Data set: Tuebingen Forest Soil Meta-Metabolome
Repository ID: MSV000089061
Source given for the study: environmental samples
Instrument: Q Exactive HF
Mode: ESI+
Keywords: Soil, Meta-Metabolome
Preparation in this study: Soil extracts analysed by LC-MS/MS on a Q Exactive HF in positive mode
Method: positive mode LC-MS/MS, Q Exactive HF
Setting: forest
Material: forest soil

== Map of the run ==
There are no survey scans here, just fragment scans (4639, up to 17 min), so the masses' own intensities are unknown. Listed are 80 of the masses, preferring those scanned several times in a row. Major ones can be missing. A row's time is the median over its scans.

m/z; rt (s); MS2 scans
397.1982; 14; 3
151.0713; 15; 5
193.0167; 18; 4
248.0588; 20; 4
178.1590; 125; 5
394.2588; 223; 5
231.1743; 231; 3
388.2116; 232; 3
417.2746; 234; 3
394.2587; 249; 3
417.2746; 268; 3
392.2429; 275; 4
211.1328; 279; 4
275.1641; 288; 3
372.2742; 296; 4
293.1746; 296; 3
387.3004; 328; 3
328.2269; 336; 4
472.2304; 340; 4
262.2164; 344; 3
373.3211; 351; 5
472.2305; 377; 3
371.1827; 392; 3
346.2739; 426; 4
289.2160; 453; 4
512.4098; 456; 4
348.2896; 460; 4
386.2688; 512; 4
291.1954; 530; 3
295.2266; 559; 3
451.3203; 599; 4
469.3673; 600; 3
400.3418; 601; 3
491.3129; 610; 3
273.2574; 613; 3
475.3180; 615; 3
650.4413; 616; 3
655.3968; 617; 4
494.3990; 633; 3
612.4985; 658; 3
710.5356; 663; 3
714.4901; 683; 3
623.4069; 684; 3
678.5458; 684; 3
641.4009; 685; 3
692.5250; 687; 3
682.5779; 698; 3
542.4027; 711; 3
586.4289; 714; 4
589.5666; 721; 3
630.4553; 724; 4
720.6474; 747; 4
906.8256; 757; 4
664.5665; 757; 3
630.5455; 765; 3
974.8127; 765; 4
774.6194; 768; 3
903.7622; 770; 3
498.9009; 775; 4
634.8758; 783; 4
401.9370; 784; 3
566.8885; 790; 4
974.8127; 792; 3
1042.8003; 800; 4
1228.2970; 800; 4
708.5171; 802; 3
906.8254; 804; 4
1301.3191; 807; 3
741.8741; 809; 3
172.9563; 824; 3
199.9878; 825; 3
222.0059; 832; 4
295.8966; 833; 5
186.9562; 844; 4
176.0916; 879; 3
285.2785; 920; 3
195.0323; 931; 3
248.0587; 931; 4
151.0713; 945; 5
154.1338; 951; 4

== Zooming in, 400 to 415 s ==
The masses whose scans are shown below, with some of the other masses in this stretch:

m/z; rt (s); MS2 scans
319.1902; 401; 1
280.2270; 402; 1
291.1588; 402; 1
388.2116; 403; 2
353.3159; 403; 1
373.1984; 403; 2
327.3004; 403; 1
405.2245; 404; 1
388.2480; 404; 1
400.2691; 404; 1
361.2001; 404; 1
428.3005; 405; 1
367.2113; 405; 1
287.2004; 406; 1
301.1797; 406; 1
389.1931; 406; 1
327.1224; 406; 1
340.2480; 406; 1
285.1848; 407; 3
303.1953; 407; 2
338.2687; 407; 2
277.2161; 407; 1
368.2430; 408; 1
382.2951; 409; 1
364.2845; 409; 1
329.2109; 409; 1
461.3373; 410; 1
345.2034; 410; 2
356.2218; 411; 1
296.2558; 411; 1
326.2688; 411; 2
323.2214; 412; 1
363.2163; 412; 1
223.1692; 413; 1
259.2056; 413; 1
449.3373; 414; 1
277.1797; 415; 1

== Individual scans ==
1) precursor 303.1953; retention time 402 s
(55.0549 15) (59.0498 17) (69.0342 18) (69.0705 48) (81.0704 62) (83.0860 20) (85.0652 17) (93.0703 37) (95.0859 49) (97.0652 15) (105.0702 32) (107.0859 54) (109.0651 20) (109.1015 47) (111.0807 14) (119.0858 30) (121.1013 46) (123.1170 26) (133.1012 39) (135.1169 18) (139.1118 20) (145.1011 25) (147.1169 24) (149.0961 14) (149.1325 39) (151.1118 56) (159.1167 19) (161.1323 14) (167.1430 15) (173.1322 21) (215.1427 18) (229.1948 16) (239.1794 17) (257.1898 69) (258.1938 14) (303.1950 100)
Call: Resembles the [M+H-H2O]+ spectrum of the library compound (C=C1CCC2C(C)(C(=O)O)CCCC2(C)C1CCC(=CCO)CO, m/z 319.2268); the precursor differs by -CH4. Ion formula C19H27O3+. The link is tentative.
Peak formulas, by exact mass:
303.1950 precursor
257.1898 C18H25O+ (CH2O2 lost)
239.1794 C18H23+ (CH2O2 + H2O lost)
229.1948 C17H25+ (C2H2O3 lost)
161.1323 C12H17+ (C7H10O3 lost)
151.1118 C10H15O+ (C9H12O2 lost)
149.1325 C11H17+ (C8H10O3 lost)
149.0961 C10H13O+ (C9H14O2 lost)
119.0858 C9H11+ (C10H16O3 lost)
109.1015 C8H13+ (C11H14O3 lost)
107.0859 C8H11+ (C11H16O3 lost)
105.0702 C8H9+ (C11H18O3 lost)
97.0652 C6H9O+
95.0859 C7H11+
93.0703 C7H9+
81.0704 C6H9+

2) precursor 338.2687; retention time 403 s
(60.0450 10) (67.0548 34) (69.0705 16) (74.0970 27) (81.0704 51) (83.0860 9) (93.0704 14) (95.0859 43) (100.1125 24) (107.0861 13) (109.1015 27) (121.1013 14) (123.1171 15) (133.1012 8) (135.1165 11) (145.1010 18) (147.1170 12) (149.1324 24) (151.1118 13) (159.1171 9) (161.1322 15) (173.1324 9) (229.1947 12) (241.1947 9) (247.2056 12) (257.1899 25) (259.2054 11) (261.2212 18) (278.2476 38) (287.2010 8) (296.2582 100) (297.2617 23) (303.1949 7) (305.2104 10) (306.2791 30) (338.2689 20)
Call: C20H36NO3+; most likely C20H35NO3 as [M+H]+. No structure assigned.
Peak formulas, by exact mass:
338.2689 precursor
296.2582 C18H34NO2+ (C2H2O lost)
278.2476 C18H32NO+ (C2H4O2 lost)
261.2212 C18H29O+ (C2H7NO2 lost)
259.2054 C18H27O+
257.1899 C18H25O+
247.2056 C17H27O+ (C3H9NO2 lost)
241.1947 C18H25+
229.1947 C17H25+
161.1322 C12H17+ (C8H19NO3 lost)
151.1118 C10H15O+ (C10H21NO2 lost)
149.1324 C11H17+ (C9H19NO3 lost)
109.1015 C8H13+
107.0861 C8H11+
100.1125 C6H14N+
95.0859 C7H11+
93.0704 C7H9+
83.0860 C6H11+
81.0704 C6H9+
74.0970 C4H12N+
69.0705 C5H9+
67.0548 C5H7+
60.0450 C2H6NO+

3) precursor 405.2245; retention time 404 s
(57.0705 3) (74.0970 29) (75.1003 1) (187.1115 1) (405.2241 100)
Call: Composition C21H34NaO6+; not identified further. This scan alone may not settle the call.

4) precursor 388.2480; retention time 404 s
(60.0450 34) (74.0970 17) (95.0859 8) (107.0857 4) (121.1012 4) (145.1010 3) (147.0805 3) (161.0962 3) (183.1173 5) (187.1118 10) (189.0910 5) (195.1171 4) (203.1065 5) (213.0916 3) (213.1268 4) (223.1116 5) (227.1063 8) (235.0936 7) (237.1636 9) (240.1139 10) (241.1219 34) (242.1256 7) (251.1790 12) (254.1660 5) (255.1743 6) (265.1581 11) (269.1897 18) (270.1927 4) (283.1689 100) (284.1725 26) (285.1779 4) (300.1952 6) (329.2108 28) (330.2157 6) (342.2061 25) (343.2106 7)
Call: C23H34NO4+; most likely C23H33NO4 as [M+H]+. No structure assigned. Likely class: Prenol lipids.
Peak formulas, by exact mass:
342.2061 C21H28NO3+ (C2H6O lost)
329.2108 C21H29O3+ (C2H5NO lost)
283.1689 C19H23O2+ (C4H11NO2 lost)
269.1897 C19H25O+ (C4H9NO3 lost)
255.1743 C18H23O+ (C5H11NO3 lost)
251.1790 C19H23+ (C4H11NO4 lost)
241.1219 C16H17O2+ (C7H17NO2 lost)
237.1636 C18H21+ (C5H13NO4 lost)
227.1063 C15H15O2+ (C8H19NO2 lost)
213.1268 C15H17O+ (C8H17NO3 lost)
203.1065 C13H15O2+ (C10H19NO2 lost)
195.1171 C15H15+ (C8H19NO4 lost)
189.0910 C12H13O2+ (C11H21NO2 lost)
187.1118 C13H15O+
183.1173 C14H15+
107.0857 C8H11+
95.0859 C7H11+
74.0970 C4H12N+
60.0450 C2H6NO+

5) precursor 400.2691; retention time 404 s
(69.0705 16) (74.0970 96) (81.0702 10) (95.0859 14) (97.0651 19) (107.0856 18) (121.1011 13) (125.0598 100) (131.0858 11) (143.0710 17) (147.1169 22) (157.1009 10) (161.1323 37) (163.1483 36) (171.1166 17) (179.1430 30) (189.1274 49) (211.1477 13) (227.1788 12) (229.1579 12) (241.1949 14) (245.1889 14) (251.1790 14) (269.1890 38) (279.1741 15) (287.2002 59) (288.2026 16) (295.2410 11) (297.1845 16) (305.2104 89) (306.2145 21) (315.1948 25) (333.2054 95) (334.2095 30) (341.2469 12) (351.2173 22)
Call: Composition C21H38NO6+; not identified further.
Peak formulas, by exact mass:
351.2173 C20H31O5+
297.1845 C20H25O2+
287.2002 C19H27O2+
251.1790 C19H23+
241.1949 C18H25+
211.1477 C16H19+
189.1274 C13H17O+
179.1430 C12H19O+
171.1166 C13H15+
163.1483 C12H19+
161.1323 C12H17+
157.1009 C12H13+
143.0710 C7H11O3+
125.0598 C7H9O2+
107.0856 C8H11+
97.0651 C6H9O+
95.0859 C7H11+
81.0702 C6H9+
69.0705 C5H9+

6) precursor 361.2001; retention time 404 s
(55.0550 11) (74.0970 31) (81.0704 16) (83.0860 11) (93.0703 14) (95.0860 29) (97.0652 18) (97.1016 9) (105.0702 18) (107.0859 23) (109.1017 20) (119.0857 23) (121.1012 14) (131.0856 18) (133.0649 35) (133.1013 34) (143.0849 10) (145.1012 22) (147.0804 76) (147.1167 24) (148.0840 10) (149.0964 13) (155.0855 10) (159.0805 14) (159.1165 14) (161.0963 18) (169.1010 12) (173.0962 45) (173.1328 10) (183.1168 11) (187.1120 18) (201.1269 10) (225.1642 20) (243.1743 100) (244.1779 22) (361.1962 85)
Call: Fragments with one fitting formula: 169.1010 C13H13+, 155.0855 C12H11+, 149.0964 C10H13O+, 147.0804 C10H11O+, 119.0857 C9H11+, 109.1017 C8H13+, 107.0859 C8H11+, 105.0702 C8H9+, 97.1016 C7H13+, 97.0652 C6H9O+, 95.0860 C7H11+, 93.0703 C7H9+, 83.0860 C6H11+, 81.0704 C6H9+, 74.0970 C4H12N+.

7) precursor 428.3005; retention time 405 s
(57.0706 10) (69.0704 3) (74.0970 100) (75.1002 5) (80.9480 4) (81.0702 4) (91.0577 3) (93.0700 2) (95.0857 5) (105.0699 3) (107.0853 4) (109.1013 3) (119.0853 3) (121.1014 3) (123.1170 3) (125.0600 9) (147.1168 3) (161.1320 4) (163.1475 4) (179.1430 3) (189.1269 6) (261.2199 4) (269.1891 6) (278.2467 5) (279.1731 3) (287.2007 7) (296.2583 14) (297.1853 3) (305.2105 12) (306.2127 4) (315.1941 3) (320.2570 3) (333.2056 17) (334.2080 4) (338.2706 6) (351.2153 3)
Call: Composition C23H42NO6+; not identified further.
Peak formulas, by exact mass:
333.2056 C20H29O4+
296.2583 C18H34NO2+ (C5H8O4 lost)
189.1269 C13H17O+
163.1475 C12H19+
161.1320 C12H17+
125.0600 C7H9O2+
107.0853 C8H11+
95.0857 C7H11+
81.0702 C6H9+
57.0706 C4H9+

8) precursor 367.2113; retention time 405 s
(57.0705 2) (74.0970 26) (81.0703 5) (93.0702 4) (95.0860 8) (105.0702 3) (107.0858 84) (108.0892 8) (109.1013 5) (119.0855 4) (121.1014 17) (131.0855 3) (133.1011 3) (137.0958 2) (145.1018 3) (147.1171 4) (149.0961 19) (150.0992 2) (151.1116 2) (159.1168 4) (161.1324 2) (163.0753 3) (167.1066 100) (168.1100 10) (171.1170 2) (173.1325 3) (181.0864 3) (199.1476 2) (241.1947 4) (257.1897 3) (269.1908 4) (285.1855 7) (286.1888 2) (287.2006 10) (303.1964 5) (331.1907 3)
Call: C20H31O6+; most likely C20H30O6 as [M+H]+. No structure assigned.
Peak formulas, by exact mass:
303.1964 C19H27O3+ (CH2O2 + H2O lost)
287.2006 C19H27O2+ (CH4O4 lost)
285.1855 C19H25O2+
167.1066 C10H15O2+
149.0961 C10H13O+
109.1013 C8H13+
107.0858 C8H11+
95.0860 C7H11+
93.0702 C7H9+
81.0703 C6H9+

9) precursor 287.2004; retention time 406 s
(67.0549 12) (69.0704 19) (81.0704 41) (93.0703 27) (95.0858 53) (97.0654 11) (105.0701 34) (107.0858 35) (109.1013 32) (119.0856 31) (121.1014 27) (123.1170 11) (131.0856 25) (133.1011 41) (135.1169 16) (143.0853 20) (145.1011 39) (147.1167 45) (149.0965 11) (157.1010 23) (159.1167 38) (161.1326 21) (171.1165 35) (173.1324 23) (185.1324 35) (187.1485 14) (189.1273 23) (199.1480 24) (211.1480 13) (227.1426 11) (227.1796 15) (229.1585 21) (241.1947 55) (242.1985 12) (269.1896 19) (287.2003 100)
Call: Composition C19H27O2+; not identified further.
Peak formulas, by exact mass:
287.2003 precursor
269.1896 C19H25O+ (H2O lost)
241.1947 C18H25+ (CH2O2 lost)
229.1585 C16H21O+ (C3H6O lost)
227.1796 C17H23+ (C2H4O2 lost)
227.1426 C16H19O+ (C3H8O lost)
211.1480 C16H19+ (C3H8O2 lost)
199.1480 C15H19+ (C4H8O2 lost)
189.1273 C13H17O+ (C6H10O lost)
187.1485 C14H19+ (C5H8O2 lost)
185.1324 C14H17+ (C5H10O2 lost)
171.1165 C13H15+ (C6H12O2 lost)
161.1326 C12H17+ (C7H10O2 lost)
157.1010 C12H13+ (C7H14O2 lost)
149.0965 C10H13O+ (C9H14O lost)
143.0853 C11H11+ (C8H16O2 lost)
119.0856 C9H11+ (C10H16O2 lost)
109.1013 C8H13+ (C11H14O2 lost)
107.0858 C8H11+ (C11H16O2 lost)
105.0701 C8H9+ (C11H18O2 lost)
97.0654 C6H9O+ (C13H18O lost)
95.0858 C7H11+ (C12H16O2 lost)
93.0703 C7H9+ (C12H18O2 lost)
81.0704 C6H9+
69.0704 C5H9+
67.0549 C5H7+

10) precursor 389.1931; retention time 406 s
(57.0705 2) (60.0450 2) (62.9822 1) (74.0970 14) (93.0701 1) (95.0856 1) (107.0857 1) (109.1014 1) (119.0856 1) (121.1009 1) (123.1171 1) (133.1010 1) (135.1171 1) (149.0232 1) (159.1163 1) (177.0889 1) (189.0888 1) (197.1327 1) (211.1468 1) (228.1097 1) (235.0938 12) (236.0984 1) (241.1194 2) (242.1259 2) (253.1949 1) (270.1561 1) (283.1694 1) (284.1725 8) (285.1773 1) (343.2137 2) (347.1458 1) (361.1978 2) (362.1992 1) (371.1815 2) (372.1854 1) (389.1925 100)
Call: Ion formula probably C20H30NaO6+. This scan alone may not settle the call.

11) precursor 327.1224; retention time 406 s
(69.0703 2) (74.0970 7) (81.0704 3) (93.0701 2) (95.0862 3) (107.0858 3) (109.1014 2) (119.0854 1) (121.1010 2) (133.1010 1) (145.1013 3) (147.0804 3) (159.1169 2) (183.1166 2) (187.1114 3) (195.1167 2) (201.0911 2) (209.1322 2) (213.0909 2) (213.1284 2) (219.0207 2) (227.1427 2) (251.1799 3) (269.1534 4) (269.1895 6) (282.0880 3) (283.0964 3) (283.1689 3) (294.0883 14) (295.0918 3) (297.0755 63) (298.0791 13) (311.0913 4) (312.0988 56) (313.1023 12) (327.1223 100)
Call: C19H19O5+; most likely C19H18O5 as [M+H]+. No structure assigned.
Peak formulas, by exact mass:
327.1223 precursor
312.0988 C18H16O5+•
311.0913 C18H15O5+ (CH4 lost)
297.0755 C17H13O5+ (C2H6 lost)
294.0883 C18H14O4+•
283.0964 C17H15O4+ (C2H4O lost)
187.1114 C13H15O+ (C6H4O4 lost)
147.0804 C10H11O+ (C9H8O4 lost)
107.0858 C8H11+
81.0704 C6H9+

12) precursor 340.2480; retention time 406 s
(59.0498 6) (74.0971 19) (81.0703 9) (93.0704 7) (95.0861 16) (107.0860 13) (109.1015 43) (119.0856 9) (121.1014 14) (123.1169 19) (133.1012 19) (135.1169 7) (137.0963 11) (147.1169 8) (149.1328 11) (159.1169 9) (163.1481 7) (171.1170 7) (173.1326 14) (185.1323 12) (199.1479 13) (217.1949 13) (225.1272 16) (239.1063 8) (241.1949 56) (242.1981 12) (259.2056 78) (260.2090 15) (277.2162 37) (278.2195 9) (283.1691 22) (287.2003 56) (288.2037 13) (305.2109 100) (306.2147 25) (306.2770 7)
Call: C19H34NO4+; most likely C19H30O4 as [M+NH4]+. No structure assigned.
Peak formulas, by exact mass:
305.2109 C19H29O3+ (H2O + NH3 lost)
287.2003 C19H27O2+ (2 H2O + NH3 lost)
277.2162 C18H29O2+ (CH5NO2 lost)
259.2056 C18H27O+
241.1949 C18H25+
217.1949 C16H25+ (C3H9NO4 lost)
185.1323 C14H17+
171.1170 C13H15+
163.1481 C12H19+ (C7H15NO4 lost)
149.1328 C11H17+ (C8H17NO4 lost)
137.0963 C9H13O+
119.0856 C9H11+
109.1015 C8H13+
107.0860 C8H11+
95.0861 C7H11+
93.0704 C7H9+
81.0703 C6H9+
59.0498 C3H7O+

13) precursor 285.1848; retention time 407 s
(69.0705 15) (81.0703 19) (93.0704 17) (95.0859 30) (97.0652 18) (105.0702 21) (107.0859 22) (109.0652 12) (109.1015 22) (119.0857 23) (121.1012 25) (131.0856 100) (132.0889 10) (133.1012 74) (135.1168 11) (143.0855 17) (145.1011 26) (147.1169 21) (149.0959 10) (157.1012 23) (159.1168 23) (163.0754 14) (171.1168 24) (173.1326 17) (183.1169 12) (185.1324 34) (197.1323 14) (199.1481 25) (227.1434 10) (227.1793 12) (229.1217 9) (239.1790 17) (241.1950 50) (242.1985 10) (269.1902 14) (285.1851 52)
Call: Composition C19H25O2+; not identified further.
Peak formulas, by exact mass:
285.1851 precursor
241.1950 C18H25+ (CO2 lost)
239.1790 C18H23+ (CH2O2 lost)
229.1217 C15H17O2+ (C4H8 lost)
227.1793 C17H23+ (C2H2O2 lost)
227.1434 C16H19O+ (C3H6O lost)
199.1481 C15H19+ (C4H6O2 lost)
197.1323 C15H17+ (C4H8O2 lost)
185.1324 C14H17+ (C5H8O2 lost)
183.1169 C14H15+ (C5H10O2 lost)
171.1168 C13H15+ (C6H10O2 lost)
163.0754 C10H11O2+ (C9H14 lost)
157.1012 C12H13+ (C7H12O2 lost)
149.0959 C10H13O+ (C9H12O lost)
143.0855 C11H11+ (C8H14O2 lost)
119.0857 C9H11+ (C10H14O2 lost)
109.1015 C8H13+ (C11H12O2 lost)
109.0652 C7H9O+ (C12H16O lost)
107.0859 C8H11+ (C11H14O2 lost)
105.0702 C8H9+ (C11H16O2 lost)
97.0652 C6H9O+ (C13H16O lost)
95.0859 C7H11+ (C12H14O2 lost)
93.0704 C7H9+ (C12H16O2 lost)
81.0703 C6H9+
69.0705 C5H9+

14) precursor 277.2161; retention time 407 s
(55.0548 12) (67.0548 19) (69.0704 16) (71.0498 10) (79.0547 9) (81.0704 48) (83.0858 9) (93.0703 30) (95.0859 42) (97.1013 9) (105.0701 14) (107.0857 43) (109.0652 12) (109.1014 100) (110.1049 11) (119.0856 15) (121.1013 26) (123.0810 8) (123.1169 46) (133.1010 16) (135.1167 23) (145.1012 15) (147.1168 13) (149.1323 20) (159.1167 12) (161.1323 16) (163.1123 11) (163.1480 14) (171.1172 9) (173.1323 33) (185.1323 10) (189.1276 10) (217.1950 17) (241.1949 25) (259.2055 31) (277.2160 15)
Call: Composition C18H29O2+; not identified further.
Peak formulas, by exact mass:
277.2160 precursor
259.2055 C18H27O+ (H2O lost)
241.1949 C18H25+ (2 H2O lost)
217.1950 C16H25+ (C2H4O2 lost)
189.1276 C13H17O+ (C5H12O lost)
163.1480 C12H19+ (C6H10O2 lost)
163.1123 C11H15O+ (C7H14O lost)
161.1323 C12H17+ (C6H12O2 lost)
149.1323 C11H17+ (C7H12O2 lost)
123.0810 C8H11O+ (C10H18O lost)
119.0856 C9H11+ (C9H18O2 lost)
109.1014 C8H13+ (C10H16O2 lost)
109.0652 C7H9O+ (C11H20O lost)
107.0857 C8H11+ (C10H18O2 lost)
105.0701 C8H9+ (C10H20O2 lost)
97.1013 C7H13+ (C11H16O2 lost)
95.0859 C7H11+ (C11H18O2 lost)
93.0703 C7H9+ (C11H20O2 lost)
83.0858 C6H11+ (C12H18O2 lost)
81.0704 C6H9+ (C12H20O2 lost)
79.0547 C6H7+ (C12H22O2 lost)
71.0498 C4H7O+
69.0704 C5H9+
67.0548 C5H7+
55.0548 C4H7+

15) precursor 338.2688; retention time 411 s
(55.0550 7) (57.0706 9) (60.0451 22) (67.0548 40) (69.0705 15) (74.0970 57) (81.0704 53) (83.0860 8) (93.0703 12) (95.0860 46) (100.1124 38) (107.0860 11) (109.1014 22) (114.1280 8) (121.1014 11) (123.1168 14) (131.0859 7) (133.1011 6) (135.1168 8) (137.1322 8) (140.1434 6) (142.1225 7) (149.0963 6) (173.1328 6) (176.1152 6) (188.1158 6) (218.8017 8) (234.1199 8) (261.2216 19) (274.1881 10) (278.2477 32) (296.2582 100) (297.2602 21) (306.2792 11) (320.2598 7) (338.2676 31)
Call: Composition C20H36NO3+; not identified further.
Peak formulas, by exact mass:
338.2676 precursor
320.2598 C20H34NO2+ (H2O lost)
296.2582 C18H34NO2+ (C2H2O lost)
278.2477 C18H32NO+ (C2H4O2 lost)
261.2216 C18H29O+ (C2H7NO2 lost)
149.0963 C10H13O+ (C10H23NO2 lost)
142.1225 C8H16NO+ (C12H20O2 lost)
140.1434 C9H18N+ (C11H18O3 lost)
137.1322 C10H17+
114.1280 C7H16N+
109.1014 C8H13+
107.0860 C8H11+
100.1124 C6H14N+
95.0860 C7H11+
93.0703 C7H9+
83.0860 C6H11+
81.0704 C6H9+
74.0970 C4H12N+
69.0705 C5H9+
67.0548 C5H7+
60.0451 C2H6NO+
57.0706 C4H9+
55.0550 C4H7+

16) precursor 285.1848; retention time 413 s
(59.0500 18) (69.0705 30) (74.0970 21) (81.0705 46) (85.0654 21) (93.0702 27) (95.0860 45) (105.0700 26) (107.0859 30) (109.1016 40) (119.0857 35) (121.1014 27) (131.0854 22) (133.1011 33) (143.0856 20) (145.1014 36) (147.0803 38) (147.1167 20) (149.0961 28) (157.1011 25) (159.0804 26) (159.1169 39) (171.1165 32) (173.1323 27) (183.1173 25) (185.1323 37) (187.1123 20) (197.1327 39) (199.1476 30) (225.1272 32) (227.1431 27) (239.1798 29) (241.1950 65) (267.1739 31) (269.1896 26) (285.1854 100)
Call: Composition C19H25O2+; not identified further.
Peak formulas, by exact mass:
285.1854 precursor
267.1739 C19H23O+ (H2O lost)
241.1950 C18H25+ (CO2 lost)
239.1798 C18H23+ (CH2O2 lost)
227.1431 C16H19O+ (C3H6O lost)
225.1272 C16H17O+ (C3H8O lost)
199.1476 C15H19+ (C4H6O2 lost)
197.1327 C15H17+ (C4H8O2 lost)
187.1123 C13H15O+ (C6H10O lost)
185.1323 C14H17+ (C5H8O2 lost)
183.1173 C14H15+ (C5H10O2 lost)
171.1165 C13H15+ (C6H10O2 lost)
159.0804 C11H11O+ (C8H14O lost)
157.1011 C12H13+ (C7H12O2 lost)
149.0961 C10H13O+ (C9H12O lost)
147.0803 C10H11O+ (C9H14O lost)
143.0856 C11H11+ (C8H14O2 lost)
119.0857 C9H11+ (C10H14O2 lost)
109.1016 C8H13+ (C11H12O2 lost)
107.0859 C8H11+ (C11H14O2 lost)
105.0700 C8H9+ (C11H16O2 lost)
95.0860 C7H11+ (C12H14O2 lost)
93.0702 C7H9+ (C12H16O2 lost)
85.0654 C5H9O+
81.0705 C6H9+
69.0705 C5H9+
59.0500 C3H7O+

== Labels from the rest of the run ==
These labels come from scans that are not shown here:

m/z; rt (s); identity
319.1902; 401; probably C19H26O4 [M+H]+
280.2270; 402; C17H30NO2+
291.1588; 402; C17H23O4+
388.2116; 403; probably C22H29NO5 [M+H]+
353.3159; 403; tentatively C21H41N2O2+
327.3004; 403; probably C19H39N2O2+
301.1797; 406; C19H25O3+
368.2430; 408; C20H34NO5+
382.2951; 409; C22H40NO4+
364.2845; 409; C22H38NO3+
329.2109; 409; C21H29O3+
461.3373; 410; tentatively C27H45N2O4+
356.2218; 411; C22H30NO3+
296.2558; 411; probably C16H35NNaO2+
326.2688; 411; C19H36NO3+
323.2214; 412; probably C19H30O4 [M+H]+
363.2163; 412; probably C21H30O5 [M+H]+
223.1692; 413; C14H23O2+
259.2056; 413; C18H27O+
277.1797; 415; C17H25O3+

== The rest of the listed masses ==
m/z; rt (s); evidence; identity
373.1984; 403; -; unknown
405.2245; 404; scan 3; probably C21H34NaO6+
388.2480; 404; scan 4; probably C23H33NO4 [M+H]+
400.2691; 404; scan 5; C21H38NO6+
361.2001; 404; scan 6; unknown
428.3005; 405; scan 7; C23H42NO6+
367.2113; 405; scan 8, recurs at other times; probably C20H30O6 [M+H]+ (perhaps background, or a peak's tail)
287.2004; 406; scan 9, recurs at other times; C19H27O2+ (perhaps background, or a peak's tail)
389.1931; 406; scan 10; tentatively C20H30NaO6+
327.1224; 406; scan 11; probably C19H18O5 [M+H]+
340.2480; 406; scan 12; probably C19H30O4 [M+NH4]+
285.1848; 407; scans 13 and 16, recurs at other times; C19H25O2+ (perhaps background, or a peak's tail)
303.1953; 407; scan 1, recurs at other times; C19H27O3+ (perhaps background, or a peak's tail)
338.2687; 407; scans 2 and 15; probably C20H35NO3 [M+H]+
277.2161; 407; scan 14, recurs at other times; C18H29O2+ (perhaps background, or a peak's tail)
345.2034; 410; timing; probably [M+Na]+ of the molecule that gives 340.2480 (C19H30O4)
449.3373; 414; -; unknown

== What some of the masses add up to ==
- At 406 s, 2 masses probably come from one molecule, C19H30O4: 340.2480 [M+NH4]+ and 345.2034 [M+Na]+.